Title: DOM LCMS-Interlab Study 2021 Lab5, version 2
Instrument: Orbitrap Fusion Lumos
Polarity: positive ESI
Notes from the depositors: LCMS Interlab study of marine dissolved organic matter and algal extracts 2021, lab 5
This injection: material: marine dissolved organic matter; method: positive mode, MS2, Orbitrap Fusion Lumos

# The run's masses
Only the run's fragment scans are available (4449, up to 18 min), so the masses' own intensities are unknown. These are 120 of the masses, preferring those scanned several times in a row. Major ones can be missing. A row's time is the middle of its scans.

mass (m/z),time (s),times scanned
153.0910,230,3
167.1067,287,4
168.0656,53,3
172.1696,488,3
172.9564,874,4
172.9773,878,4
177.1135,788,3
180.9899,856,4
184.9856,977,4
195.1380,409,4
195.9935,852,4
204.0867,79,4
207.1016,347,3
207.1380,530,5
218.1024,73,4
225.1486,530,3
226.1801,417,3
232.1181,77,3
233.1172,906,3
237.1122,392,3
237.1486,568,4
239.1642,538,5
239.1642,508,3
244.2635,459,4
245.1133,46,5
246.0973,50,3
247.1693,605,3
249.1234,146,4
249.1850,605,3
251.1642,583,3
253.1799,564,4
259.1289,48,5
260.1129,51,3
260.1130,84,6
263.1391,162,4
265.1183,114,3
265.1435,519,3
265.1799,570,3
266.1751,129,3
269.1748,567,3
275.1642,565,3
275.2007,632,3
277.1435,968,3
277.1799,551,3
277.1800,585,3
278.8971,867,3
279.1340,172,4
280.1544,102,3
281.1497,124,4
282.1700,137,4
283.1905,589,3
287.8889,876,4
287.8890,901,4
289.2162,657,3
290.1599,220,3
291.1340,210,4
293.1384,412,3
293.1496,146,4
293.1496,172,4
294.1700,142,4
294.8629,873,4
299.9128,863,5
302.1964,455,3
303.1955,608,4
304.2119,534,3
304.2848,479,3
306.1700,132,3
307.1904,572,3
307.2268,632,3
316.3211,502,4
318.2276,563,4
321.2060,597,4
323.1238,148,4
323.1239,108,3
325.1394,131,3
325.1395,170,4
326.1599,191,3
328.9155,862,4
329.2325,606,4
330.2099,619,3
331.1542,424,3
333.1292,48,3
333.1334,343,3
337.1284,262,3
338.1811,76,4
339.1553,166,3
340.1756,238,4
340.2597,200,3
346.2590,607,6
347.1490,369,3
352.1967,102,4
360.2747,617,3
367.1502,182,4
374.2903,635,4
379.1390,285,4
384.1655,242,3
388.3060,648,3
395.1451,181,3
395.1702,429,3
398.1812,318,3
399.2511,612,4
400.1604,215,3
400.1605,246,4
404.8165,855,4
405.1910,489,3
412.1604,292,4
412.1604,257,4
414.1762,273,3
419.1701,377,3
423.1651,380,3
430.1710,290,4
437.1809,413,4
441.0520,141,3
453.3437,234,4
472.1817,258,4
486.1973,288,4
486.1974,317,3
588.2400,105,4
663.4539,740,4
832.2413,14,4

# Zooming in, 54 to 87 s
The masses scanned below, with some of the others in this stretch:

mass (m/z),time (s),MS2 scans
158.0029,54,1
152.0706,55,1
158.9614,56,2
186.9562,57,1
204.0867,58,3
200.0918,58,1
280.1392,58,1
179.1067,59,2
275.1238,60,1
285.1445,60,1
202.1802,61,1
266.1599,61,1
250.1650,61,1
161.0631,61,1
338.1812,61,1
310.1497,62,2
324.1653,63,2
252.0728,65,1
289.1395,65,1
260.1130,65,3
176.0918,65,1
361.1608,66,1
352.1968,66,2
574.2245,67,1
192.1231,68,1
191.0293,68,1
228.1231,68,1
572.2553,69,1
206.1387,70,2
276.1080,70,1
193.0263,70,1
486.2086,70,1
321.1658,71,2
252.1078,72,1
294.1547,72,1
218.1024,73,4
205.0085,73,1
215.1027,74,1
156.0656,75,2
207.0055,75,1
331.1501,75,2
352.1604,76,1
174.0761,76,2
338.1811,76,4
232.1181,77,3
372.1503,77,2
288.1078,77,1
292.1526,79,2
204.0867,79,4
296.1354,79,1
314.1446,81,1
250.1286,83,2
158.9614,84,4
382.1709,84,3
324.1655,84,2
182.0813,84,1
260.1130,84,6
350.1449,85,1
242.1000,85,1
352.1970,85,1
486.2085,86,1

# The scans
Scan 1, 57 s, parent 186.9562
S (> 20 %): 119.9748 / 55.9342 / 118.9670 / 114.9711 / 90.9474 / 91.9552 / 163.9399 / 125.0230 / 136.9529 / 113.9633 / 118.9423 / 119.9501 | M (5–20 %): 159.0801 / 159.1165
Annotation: Likely inorganic or metal-containing ion.

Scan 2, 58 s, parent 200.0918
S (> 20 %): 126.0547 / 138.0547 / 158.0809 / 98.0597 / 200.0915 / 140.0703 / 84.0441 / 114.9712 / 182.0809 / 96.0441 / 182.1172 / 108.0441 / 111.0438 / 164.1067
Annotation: Ion formula C9H14NO4+; adduct and structure open.
Peak assignments: 200.0915 = precursor; 182.0809 = C9H12NO3+ (H2O lost); 158.0809 = C7H12NO3+ (C2H2O lost); 140.0703 = C7H10NO2+ (C2H4O2 lost); 138.0547 = C7H8NO2+ (C2H6O2 lost); 126.0547 = C6H8NO2+ (C3H6O2 lost); 111.0438 = C6H7O2+ (C3H7NO2 lost); 108.0441 = C6H6NO+ (C3H8O3 lost); 98.0597 = C5H8NO+; 96.0441 = C5H6NO+; 84.0441 = C4H6NO+

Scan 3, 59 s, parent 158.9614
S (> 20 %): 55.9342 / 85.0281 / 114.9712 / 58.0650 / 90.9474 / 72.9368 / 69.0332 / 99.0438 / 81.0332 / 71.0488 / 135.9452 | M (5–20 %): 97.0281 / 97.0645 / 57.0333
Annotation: Likely salt cluster ion. This scan alone may not settle the call.

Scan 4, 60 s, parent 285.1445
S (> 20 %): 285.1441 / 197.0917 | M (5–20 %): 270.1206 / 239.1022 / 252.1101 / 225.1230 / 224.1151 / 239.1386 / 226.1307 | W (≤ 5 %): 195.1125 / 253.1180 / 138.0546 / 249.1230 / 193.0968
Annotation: [M+H]+ of C13H20N2O5, probably Palythene, CC=CNC1=C(OC)C(=NCC(=O)O)CC(O)(CO)C1. Likely class: Carboxylic acids and derivatives.
Chance of each structure for C13H20N2O5 [M+H]+: Palythene, CC=CNC1=C(OC)C(=NCC(=O)O)CC(O)(CO)C1: 0.76; something else: 0.24
Peak assignments: 285.1441 = precursor; 270.1206 = C12H18N2O5+•; 253.1180 = C12H17N2O4+ (CH4O lost); 252.1101 = C12H16N2O4+•; 249.1230 = C13H17N2O3+ (2 H2O lost); 239.1386 = C12H19N2O3+ (CH2O2 lost); 239.1022 = C11H15N2O4+ (C2H6O lost); 226.1307 = C11H18N2O3+•; 225.1230 = C11H17N2O3+ (*N=C1CC(O)(CO)CC(NC=CC)=C1OC); 224.1151 = C11H16N2O3+•; 197.0917 = C9H13N2O3+ (C4H8O2 lost); 195.1125 = C10H15N2O2+ (C3H6O3 lost); 193.0968 = C10H13N2O2+ (C3H8O3 lost); 138.0546 = C7H8NO2+

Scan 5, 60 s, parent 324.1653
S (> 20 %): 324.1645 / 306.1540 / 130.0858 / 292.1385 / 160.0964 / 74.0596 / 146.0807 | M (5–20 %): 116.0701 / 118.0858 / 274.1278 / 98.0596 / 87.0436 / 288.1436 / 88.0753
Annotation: Likely formula C13H25NO8 ([M+H]+, ion C13H26NO8+). Likely class: Organooxygen compounds. This scan alone may not settle the call.
Peak assignments: 324.1645 = precursor; 306.1540 = C13H24NO7+ (H2O lost); 292.1385 = C12H22NO7+ (CH4O lost); 288.1436 = C13H22NO6+ (2 H2O lost); 274.1278 = C12H20NO6+; 160.0964 = C7H14NO3+; 146.0807 = C6H12NO3+; 130.0858 = C6H12NO2+; 118.0858 = C5H12NO2+; 116.0701 = C5H10NO2+; 98.0596 = C5H8NO+; 88.0753 = C4H10NO+; 87.0436 = C4H7O2+; 74.0596 = C3H8NO+

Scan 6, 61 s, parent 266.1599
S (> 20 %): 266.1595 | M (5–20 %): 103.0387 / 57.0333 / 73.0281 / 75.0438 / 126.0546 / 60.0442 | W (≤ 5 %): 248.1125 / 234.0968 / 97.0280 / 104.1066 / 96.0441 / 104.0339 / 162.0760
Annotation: Tentative composition C11H24NO6+.
Chance of each structure for C11H24NO6 [M]+: C[N+](C)(C)CCOC1OC(CO)C(O)C(O)C1O: 0.27; C[N+](C)(C)CCOCC1OC(O)C(O)C(O)C1O: 0.04; something else: 0.69
Peak assignments: 266.1595 = precursor; 162.0760 = C6H12NO4+; 126.0546 = C6H8NO2+; 104.1066 = C5H14NO+; 104.0339 = C3H6NO3+; 103.0387 = C4H7O3+; 97.0280 = C5H5O2+; 96.0441 = C5H6NO+; 75.0438 = C3H7O2+; 73.0281 = C3H5O2+; 60.0442 = C2H6NO+; 57.0333 = C3H5O+

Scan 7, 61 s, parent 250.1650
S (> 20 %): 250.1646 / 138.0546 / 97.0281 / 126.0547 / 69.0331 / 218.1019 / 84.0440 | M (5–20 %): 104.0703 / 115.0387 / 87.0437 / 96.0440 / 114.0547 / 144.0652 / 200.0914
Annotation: Tentative composition C11H24NO5+. The call may need more than this one scan.
Peak assignments: 250.1646 = precursor; 115.0387 = C5H7O3+; 97.0281 = C5H5O2+; 87.0437 = C4H7O2+; 69.0331 = C4H5O+

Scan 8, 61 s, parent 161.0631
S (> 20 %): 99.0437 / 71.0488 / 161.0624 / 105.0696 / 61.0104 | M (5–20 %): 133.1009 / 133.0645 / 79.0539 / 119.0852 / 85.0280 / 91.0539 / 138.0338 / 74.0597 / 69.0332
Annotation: Tentative composition C7H13O2S+. The call may need more than this one scan.
Peak assignments: 161.0624 = precursor; 99.0437 = C5H7O2+ (C2H6S lost); 91.0539 = C7H7+; 85.0280 = C4H5O2+ (C3H8S lost); 79.0539 = C6H7+; 71.0488 = C4H7O+ (C3H6OS lost); 69.0332 = C4H5O+ (C3H8OS lost); 61.0104 = C2H5S+

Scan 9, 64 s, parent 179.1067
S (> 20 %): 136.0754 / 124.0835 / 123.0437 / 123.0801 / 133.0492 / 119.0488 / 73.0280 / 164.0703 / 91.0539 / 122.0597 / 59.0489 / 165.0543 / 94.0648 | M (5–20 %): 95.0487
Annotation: Likely formula C11H14O2 ([M+H]+, ion C11H15O2+). Some main peaks are unassigned, so the spectrum may be mixed.

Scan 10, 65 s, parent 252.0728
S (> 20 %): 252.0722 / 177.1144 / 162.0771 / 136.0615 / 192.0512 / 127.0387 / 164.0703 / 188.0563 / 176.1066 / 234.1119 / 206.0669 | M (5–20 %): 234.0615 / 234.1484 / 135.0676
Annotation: Likely formula C9H9N5O4 ([M+H]+, ion C9H10N5O4+). Likely class: Carboxylic acids and derivatives.
Chance of each structure for C9H9N5O4 [M+H]+: 2-(9H-purin-6-ylamino)butanedioic acid, O=C(O)CC(Nc1ncnc2[nH]cnc12)C(=O)O: 0.16; something else: 0.84
Peak assignments: 252.0722 = precursor; 234.0615 = C9H8N5O3+ (H2O lost); 206.0669 = C8H8N5O2+ (CH2O2 lost); 192.0512 = C7H6N5O2+ (C2H4O2 lost); 188.0563 = C8H6N5O+ (CH2O2 + H2O lost); 162.0771 = C7H8N5+ (C2H2O4 lost); 136.0615 = C5H6N5+; 127.0387 = C6H7O3+

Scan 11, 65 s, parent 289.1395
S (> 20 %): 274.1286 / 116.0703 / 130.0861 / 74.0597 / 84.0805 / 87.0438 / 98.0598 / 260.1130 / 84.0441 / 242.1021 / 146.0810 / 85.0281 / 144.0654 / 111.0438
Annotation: Tentative composition C12H21N2O6+.
Peak assignments: 260.1130 = C11H18NO6+ (CH3N lost); 242.1021 = C11H16NO5+ (CH5NO lost); 146.0810 = C6H12NO3+; 144.0654 = C6H10NO3+; 130.0861 = C6H12NO2+; 116.0703 = C5H10NO2+; 111.0438 = C6H7O2+; 98.0598 = C5H8NO+; 87.0438 = C4H7O2+; 85.0281 = C4H5O2+; 84.0805 = C5H10N+; 84.0441 = C4H6NO+; 74.0597 = C3H8NO+

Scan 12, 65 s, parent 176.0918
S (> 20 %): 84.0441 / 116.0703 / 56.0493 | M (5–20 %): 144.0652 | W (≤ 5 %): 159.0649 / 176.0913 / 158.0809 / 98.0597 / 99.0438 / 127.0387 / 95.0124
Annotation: Tentatively dimethyl 2-aminopentanedioate, COC(=O)CCC(N)C(=O)OC (C7H13NO4, [M+H]+).
Chance of each structure for C7H13NO4 [M+H]+: dimethyl 2-aminopentanedioate, COC(=O)CCC(N)C(=O)OC: 0.70; something else: 0.30
Peak assignments: 176.0913 = precursor; 159.0649 = C7H11O4+ (NH3 lost); 144.0652 = C6H10NO3+ (CH4O lost); 116.0703 = C5H10NO2+ (C2H4O2 lost); 84.0441 = C4H6NO+ (C3H8O3 lost); 56.0493 = C3H6N+

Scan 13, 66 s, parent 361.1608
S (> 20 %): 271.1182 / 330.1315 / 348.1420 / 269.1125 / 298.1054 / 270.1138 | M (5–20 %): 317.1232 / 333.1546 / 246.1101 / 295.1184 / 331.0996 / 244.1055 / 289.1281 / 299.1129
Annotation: Ion formula C15H25N2O8+; adduct and structure open. This scan alone may not settle the call.

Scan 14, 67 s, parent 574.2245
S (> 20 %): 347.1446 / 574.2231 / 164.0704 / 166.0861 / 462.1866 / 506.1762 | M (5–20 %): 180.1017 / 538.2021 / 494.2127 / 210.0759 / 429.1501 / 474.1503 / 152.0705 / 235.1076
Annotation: Mass differences fit 2 H2O to 538.2021. Fragments with one fitting formula: 166.0861 C9H12NO2+, 152.0705 C8H10NO2+. Formula candidates: C24H36N3O13+ 0.41. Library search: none.

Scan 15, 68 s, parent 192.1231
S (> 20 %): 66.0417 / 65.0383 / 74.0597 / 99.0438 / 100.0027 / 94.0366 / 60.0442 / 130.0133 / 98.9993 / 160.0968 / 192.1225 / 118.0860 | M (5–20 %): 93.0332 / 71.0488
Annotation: Likely formula C8H17NO4 ([M+H]+, ion C8H18NO4+).
Peak assignments: 192.1225 = precursor; 160.0968 = C7H14NO3+ (CH4O lost); 118.0860 = C5H12NO2+ (C3H6O2 lost); 99.0438 = C5H7O2+; 93.0332 = C6H5O+; 74.0597 = C3H8NO+; 71.0488 = C4H7O+; 65.0383 = C5H5+; 60.0442 = C2H6NO+

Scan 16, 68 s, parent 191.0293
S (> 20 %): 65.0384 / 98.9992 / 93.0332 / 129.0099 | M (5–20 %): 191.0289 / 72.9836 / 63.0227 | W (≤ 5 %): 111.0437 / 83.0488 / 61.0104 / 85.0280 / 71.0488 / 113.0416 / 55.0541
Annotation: Fragments with one fitting formula: 93.0332 C6H5O+, 65.0384 C5H5+, 63.0227 C5H3+. Formula candidates: C7H12O2PS+ 0.09. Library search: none.

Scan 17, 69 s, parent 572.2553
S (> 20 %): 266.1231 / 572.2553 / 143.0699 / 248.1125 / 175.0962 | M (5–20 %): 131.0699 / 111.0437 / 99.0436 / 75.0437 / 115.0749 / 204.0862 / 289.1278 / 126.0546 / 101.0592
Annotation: Tentative composition C23H42NO15+.
Peak assignments: 572.2553 = precursor; 289.1278 = C13H21O7+; 266.1231 = C10H20NO7+; 248.1125 = C10H18NO6+; 204.0862 = C8H14NO5+; 175.0962 = C8H15O4+; 143.0699 = C7H11O3+; 131.0699 = C6H11O3+; 126.0546 = C6H8NO2+; 115.0749 = C6H11O2+; 111.0437 = C6H7O2+; 101.0592 = C5H9O2+; 99.0436 = C5H7O2+; 75.0437 = C3H7O2+

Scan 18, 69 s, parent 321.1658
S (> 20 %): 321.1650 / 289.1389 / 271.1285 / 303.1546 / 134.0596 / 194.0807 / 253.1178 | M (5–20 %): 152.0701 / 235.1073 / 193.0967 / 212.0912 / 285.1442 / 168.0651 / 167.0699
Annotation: Likely formula C13H24N2O7 ([M+H]+, ion C13H25N2O7+).
Peak assignments: 321.1650 = precursor; 303.1546 = C13H23N2O6+ (H2O lost); 289.1389 = C12H21N2O6+ (CH4O lost); 285.1442 = C13H21N2O5+ (2 H2O lost); 271.1285 = C12H19N2O5+; 253.1178 = C12H17N2O4+; 235.1073 = C12H15N2O3+; 212.0912 = C10H14NO4+; 194.0807 = C10H12NO3+; 193.0967 = C10H13N2O2+; 168.0651 = C8H10NO3+; 167.0699 = C9H11O3+; 152.0701 = C8H10NO2+; 134.0596 = C8H8NO+

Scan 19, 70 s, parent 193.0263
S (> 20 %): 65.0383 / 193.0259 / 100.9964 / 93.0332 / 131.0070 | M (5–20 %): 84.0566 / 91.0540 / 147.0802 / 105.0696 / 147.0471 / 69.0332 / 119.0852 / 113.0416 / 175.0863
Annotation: Fragments with one fitting formula: 69.0332 C4H5O+, 65.0383 C5H5+. Formula: undetermined. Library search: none.

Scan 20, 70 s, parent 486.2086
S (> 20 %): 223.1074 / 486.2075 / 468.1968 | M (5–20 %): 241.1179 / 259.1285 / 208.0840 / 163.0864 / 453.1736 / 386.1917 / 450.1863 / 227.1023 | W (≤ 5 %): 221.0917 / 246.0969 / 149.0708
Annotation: Tentative composition C21H32N3O10+.
Peak assignments: 486.2075 = precursor; 468.1968 = C21H30N3O9+ (H2O lost); 450.1863 = C21H28N3O8+ (2 H2O lost); 386.1917 = C17H28N3O7+; 259.1285 = C11H19N2O5+; 241.1179 = C11H17N2O4+; 227.1023 = C10H15N2O4+; 223.1074 = C11H15N2O3+; 221.0917 = C11H13N2O3+; 163.0864 = C9H11N2O+

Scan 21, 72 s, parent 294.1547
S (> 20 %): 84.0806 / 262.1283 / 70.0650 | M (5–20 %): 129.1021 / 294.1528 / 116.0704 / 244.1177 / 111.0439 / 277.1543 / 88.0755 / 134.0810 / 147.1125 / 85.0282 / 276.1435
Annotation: Likely formula C12H23NO7 ([M+H]+, ion C12H24NO7+).
Peak assignments: 294.1528 = precursor; 276.1435 = C12H22NO6+ (H2O lost); 262.1283 = C11H20NO6+ (CH4O lost); 244.1177 = C11H18NO5+; 134.0810 = C5H12NO3+; 116.0704 = C5H10NO2+; 111.0439 = C6H7O2+; 88.0755 = C4H10NO+; 85.0282 = C4H5O2+; 84.0806 = C5H10N+; 70.0650 = C4H8N+

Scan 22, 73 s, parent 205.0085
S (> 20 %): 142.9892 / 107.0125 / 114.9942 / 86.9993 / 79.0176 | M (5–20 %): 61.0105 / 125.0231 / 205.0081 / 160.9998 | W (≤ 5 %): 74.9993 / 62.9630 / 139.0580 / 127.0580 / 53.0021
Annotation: Probably not a sample metabolite as such: calcium adduct ion, CaC5H11NO3S+.

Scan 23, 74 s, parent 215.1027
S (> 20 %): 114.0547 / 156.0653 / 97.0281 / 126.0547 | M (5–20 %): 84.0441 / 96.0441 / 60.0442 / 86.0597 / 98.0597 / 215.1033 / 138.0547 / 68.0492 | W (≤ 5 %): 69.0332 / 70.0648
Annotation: Ion formula C9H15N2O4+; adduct and structure open.
Peak assignments: 215.1033 = precursor; 156.0653 = C7H10NO3+ (C2H5NO lost); 138.0547 = C7H8NO2+ (C2H7NO2 lost); 126.0547 = C6H8NO2+ (C3H7NO2 lost); 114.0547 = C5H8NO2+; 98.0597 = C5H8NO+; 97.0281 = C5H5O2+; 96.0441 = C5H6NO+; 86.0597 = C4H8NO+; 84.0441 = C4H6NO+; 70.0648 = C4H8N+; 69.0332 = C4H5O+; 68.0492 = C4H6N+; 60.0442 = C2H6NO+

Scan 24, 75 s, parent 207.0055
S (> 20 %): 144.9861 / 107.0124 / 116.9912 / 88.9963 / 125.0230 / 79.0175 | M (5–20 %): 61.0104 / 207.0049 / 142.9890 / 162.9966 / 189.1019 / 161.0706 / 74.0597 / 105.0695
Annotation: Tentative composition C8H8KO4+. Another ion of the same compound would help confirm this.

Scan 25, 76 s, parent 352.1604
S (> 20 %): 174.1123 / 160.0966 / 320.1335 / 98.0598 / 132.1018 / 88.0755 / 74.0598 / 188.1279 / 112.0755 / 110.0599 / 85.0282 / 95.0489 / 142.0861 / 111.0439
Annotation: Tentative composition C14H26NO9+.
Peak assignments: 320.1335 = C13H22NO8+ (CH4O lost); 188.1279 = C9H18NO3+; 174.1123 = C8H16NO3+; 160.0966 = C7H14NO3+; 142.0861 = C7H12NO2+; 132.1018 = C6H14NO2+; 112.0755 = C6H10NO+; 111.0439 = C6H7O2+; 110.0599 = C6H8NO+; 98.0598 = C5H8NO+; 95.0489 = C6H7O+; 88.0755 = C4H10NO+; 85.0282 = C4H5O2+; 74.0598 = C3H8NO+

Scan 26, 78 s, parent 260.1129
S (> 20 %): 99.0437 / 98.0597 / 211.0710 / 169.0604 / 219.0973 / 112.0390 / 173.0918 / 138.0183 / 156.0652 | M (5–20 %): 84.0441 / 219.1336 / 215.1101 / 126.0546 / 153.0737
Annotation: Likely formula C11H17NO6 ([M+H]+, ion C11H18NO6+).
Peak assignments: 156.0652 = C7H10NO3+; 138.0183 = C6H4NO3+; 126.0546 = C6H8NO2+; 112.0390 = C5H6NO2+; 99.0437 = C5H7O2+; 98.0597 = C5H8NO+; 84.0441 = C4H6NO+

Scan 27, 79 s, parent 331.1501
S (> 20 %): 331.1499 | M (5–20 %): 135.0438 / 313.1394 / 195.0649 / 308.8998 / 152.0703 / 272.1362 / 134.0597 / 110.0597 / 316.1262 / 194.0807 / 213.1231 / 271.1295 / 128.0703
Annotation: Likely formula C14H22N2O7 ([M+H]+, ion C14H23N2O7+).
Peak assignments: 331.1499 = precursor; 316.1262 = C13H20N2O7+•; 313.1394 = C14H21N2O6+ (H2O lost); 272.1362 = C12H20N2O5+•; 213.1231 = C10H17N2O3+; 195.0649 = C10H11O4+; 194.0807 = C10H12NO3+; 152.0703 = C8H10NO2+; 135.0438 = C8H7O2+; 134.0597 = C8H8NO+; 128.0703 = C6H10NO2+; 110.0597 = C6H8NO+

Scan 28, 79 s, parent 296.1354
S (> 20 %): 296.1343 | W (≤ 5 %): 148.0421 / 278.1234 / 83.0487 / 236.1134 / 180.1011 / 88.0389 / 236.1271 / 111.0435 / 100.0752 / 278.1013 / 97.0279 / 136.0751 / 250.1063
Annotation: Mass differences fit H2O to 278.1234, C2H4O2 to 236.1134. Fragments with one fitting formula: 136.0751 C8H10NO+, 111.0435 C6H7O2+, 100.0752 C5H10NO+, 97.0279 C5H5O2+, 88.0389 C3H6NO2+, 83.0487 C5H7O+. Commonly read as 136.0751 (tyrosine immonium), though other structures fit. Formula: undetermined. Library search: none.

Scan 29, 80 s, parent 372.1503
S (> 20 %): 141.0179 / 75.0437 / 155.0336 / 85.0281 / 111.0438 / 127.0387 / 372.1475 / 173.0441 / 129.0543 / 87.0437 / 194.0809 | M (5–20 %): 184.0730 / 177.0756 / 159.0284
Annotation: Ion formula C13H26NO11+; adduct and structure open.
Peak assignments: 372.1475 = precursor; 194.0809 = C10H12NO3+; 177.0756 = C7H13O5+; 173.0441 = C7H9O5+; 159.0284 = C6H7O5+; 155.0336 = C7H7O4+; 141.0179 = C6H5O4+; 129.0543 = C6H9O3+; 127.0387 = C6H7O3+; 111.0438 = C6H7O2+; 87.0437 = C4H7O2+; 85.0281 = C4H5O2+; 75.0437 = C3H7O2+

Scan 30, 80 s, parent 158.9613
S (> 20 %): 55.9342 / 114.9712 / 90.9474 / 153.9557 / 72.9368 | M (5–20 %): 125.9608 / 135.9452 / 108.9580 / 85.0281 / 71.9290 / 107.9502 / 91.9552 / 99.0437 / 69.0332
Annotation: Likely salt cluster ion.

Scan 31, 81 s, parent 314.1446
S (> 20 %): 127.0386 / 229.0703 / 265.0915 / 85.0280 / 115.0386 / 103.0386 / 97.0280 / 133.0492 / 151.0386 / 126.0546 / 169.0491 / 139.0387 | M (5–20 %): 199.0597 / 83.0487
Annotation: Ion formula C11H24NO9+; adduct and structure open.
Peak assignments: 265.0915 = C10H17O8+; 229.0703 = C10H13O6+; 199.0597 = C9H11O5+; 169.0491 = C8H9O4+; 151.0386 = C8H7O3+; 139.0387 = C7H7O3+; 133.0492 = C5H9O4+; 127.0386 = C6H7O3+; 115.0386 = C5H7O3+; 103.0386 = C4H7O3+; 97.0280 = C5H5O2+; 85.0280 = C4H5O2+; 83.0487 = C5H7O+

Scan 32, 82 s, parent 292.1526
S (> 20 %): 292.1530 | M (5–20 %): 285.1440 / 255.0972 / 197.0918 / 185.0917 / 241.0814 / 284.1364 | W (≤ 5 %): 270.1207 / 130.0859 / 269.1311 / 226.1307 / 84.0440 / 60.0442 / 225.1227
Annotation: Fragments with one fitting formula: 130.0859 C6H12NO2+, 84.0440 C4H6NO+, 60.0442 C2H6NO+. Commonly read as 84.0440 (glutamate or glutamine fragment), though other structures fit. Formula: undetermined. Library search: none.

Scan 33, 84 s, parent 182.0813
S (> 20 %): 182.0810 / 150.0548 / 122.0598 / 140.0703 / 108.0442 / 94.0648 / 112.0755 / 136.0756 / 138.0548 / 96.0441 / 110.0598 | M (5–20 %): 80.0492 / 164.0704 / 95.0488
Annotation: Ion formula C9H12NO3+; adduct and structure open.
Peak assignments: 182.0810 = precursor; 164.0704 = C9H10NO2+ (H2O lost); 150.0548 = C8H8NO2+ (CH4O lost); 140.0703 = C7H10NO2+ (C2H2O lost); 138.0548 = C7H8NO2+ (C2H4O lost); 136.0756 = C8H10NO+ (CH2O2 lost); 122.0598 = C7H8NO+ (C2H4O2 lost); 112.0755 = C6H10NO+ (C3H2O2 lost); 110.0598 = C6H8NO+ (C3H4O2 lost); 108.0442 = C6H6NO+ (C3H6O2 lost); 96.0441 = C5H6NO+ (C4H6O2 lost); 95.0488 = C6H7O+ (C3H5NO2 lost); 94.0648 = C6H8N+ (C3H4O3 lost); 80.0492 = C5H6N+

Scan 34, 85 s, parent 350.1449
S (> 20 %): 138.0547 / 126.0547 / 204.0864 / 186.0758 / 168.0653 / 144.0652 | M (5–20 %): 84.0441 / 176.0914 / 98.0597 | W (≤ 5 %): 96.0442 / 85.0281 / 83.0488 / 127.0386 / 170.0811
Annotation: Ion formula C14H24NO9+; adduct and structure open.
Peak assignments: 204.0864 = C8H14NO5+; 186.0758 = C8H12NO4+; 176.0914 = C7H14NO4+; 168.0653 = C8H10NO3+; 144.0652 = C6H10NO3+; 138.0547 = C7H8NO2+; 126.0547 = C6H8NO2+; 98.0597 = C5H8NO+; 96.0442 = C5H6NO+; 85.0281 = C4H5O2+; 84.0441 = C4H6NO+

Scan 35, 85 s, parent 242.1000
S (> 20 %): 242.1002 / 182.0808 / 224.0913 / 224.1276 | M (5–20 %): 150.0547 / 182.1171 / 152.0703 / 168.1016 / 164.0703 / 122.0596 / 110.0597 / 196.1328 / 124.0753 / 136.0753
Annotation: Likely formula C9H17NO5 ([M+Na]+, ion C9H17NNaO5+). Another ion of the same compound would help confirm this.
Peak assignments: 242.1002 = precursor; 182.0808 = C9H12NO3+; 168.1016 = C9H14NO2+; 164.0703 = C9H10NO2+; 152.0703 = C8H10NO2+; 150.0547 = C8H8NO2+; 136.0753 = C8H10NO+; 124.0753 = C7H10NO+; 122.0596 = C7H8NO+; 110.0597 = C6H8NO+

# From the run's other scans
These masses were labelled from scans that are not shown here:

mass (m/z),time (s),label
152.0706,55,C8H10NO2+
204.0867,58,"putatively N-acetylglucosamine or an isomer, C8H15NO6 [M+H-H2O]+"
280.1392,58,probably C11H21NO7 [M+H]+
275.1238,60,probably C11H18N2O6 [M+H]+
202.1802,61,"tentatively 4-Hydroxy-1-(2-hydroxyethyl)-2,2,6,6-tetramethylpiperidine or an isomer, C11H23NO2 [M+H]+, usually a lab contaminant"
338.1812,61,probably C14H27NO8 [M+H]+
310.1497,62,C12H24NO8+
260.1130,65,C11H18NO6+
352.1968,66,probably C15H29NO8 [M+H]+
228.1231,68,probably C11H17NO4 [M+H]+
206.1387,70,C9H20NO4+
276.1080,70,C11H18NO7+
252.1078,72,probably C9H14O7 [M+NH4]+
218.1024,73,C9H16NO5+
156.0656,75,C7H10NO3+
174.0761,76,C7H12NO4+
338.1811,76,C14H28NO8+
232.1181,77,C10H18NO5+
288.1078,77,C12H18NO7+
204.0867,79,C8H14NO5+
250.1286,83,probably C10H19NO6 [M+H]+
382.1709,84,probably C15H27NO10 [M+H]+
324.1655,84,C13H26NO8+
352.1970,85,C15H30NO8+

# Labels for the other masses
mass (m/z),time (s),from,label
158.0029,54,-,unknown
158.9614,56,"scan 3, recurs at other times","probably a salt cluster ion (perhaps background, or a peak's tail)"
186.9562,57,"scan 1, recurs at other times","probably an inorganic or metal-containing ion (perhaps background, or a peak's tail)"
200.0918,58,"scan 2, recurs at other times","C9H14NO4+ (perhaps background, or a peak's tail)"
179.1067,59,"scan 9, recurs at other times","probably C11H14O2 [M+H]+ (the spectrum may be mixed) (perhaps background, or a peak's tail)"
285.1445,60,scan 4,"likely Palythene, C13H20N2O5 [M+H]+"
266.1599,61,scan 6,tentatively C11H24NO6+
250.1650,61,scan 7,tentatively C11H24NO5+
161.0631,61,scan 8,tentatively C7H13O2S+
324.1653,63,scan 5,probably C13H25NO8 [M+H]+
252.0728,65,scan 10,probably C9H9N5O4 [M+H]+
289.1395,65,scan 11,tentatively C12H21N2O6+
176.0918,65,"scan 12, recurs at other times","tentatively dimethyl 2-aminopentanedioate, C7H13NO4 [M+H]+ (perhaps background, or a peak's tail)"
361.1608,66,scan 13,probably C15H25N2O8+
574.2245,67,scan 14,unknown
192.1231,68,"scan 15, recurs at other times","probably C8H17NO4 [M+H]+ (perhaps background, or a peak's tail)"
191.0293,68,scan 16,unknown
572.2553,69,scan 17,tentatively C23H42NO15+
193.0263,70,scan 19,unknown
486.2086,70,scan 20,tentatively C21H32N3O10+
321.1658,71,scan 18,probably C13H24N2O7 [M+H]+
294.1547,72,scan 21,probably C12H23NO7 [M+H]+
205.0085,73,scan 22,probably a calcium adduct ion
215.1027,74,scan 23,C9H15N2O4+
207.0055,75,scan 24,tentatively C8H8KO4+
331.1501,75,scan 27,probably C14H22N2O7 [M+H]+
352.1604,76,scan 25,tentatively C14H26NO9+
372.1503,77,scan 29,C13H26NO11+
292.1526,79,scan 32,unknown
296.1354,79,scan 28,unknown
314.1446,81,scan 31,C11H24NO9+
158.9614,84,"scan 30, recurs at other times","probably a salt cluster ion (perhaps background, or a peak's tail)"
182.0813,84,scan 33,C9H12NO3+
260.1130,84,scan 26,probably C11H17NO6 [M+H]+
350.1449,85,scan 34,C14H24NO9+
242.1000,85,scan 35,probably C9H17NO5 [M+Na]+
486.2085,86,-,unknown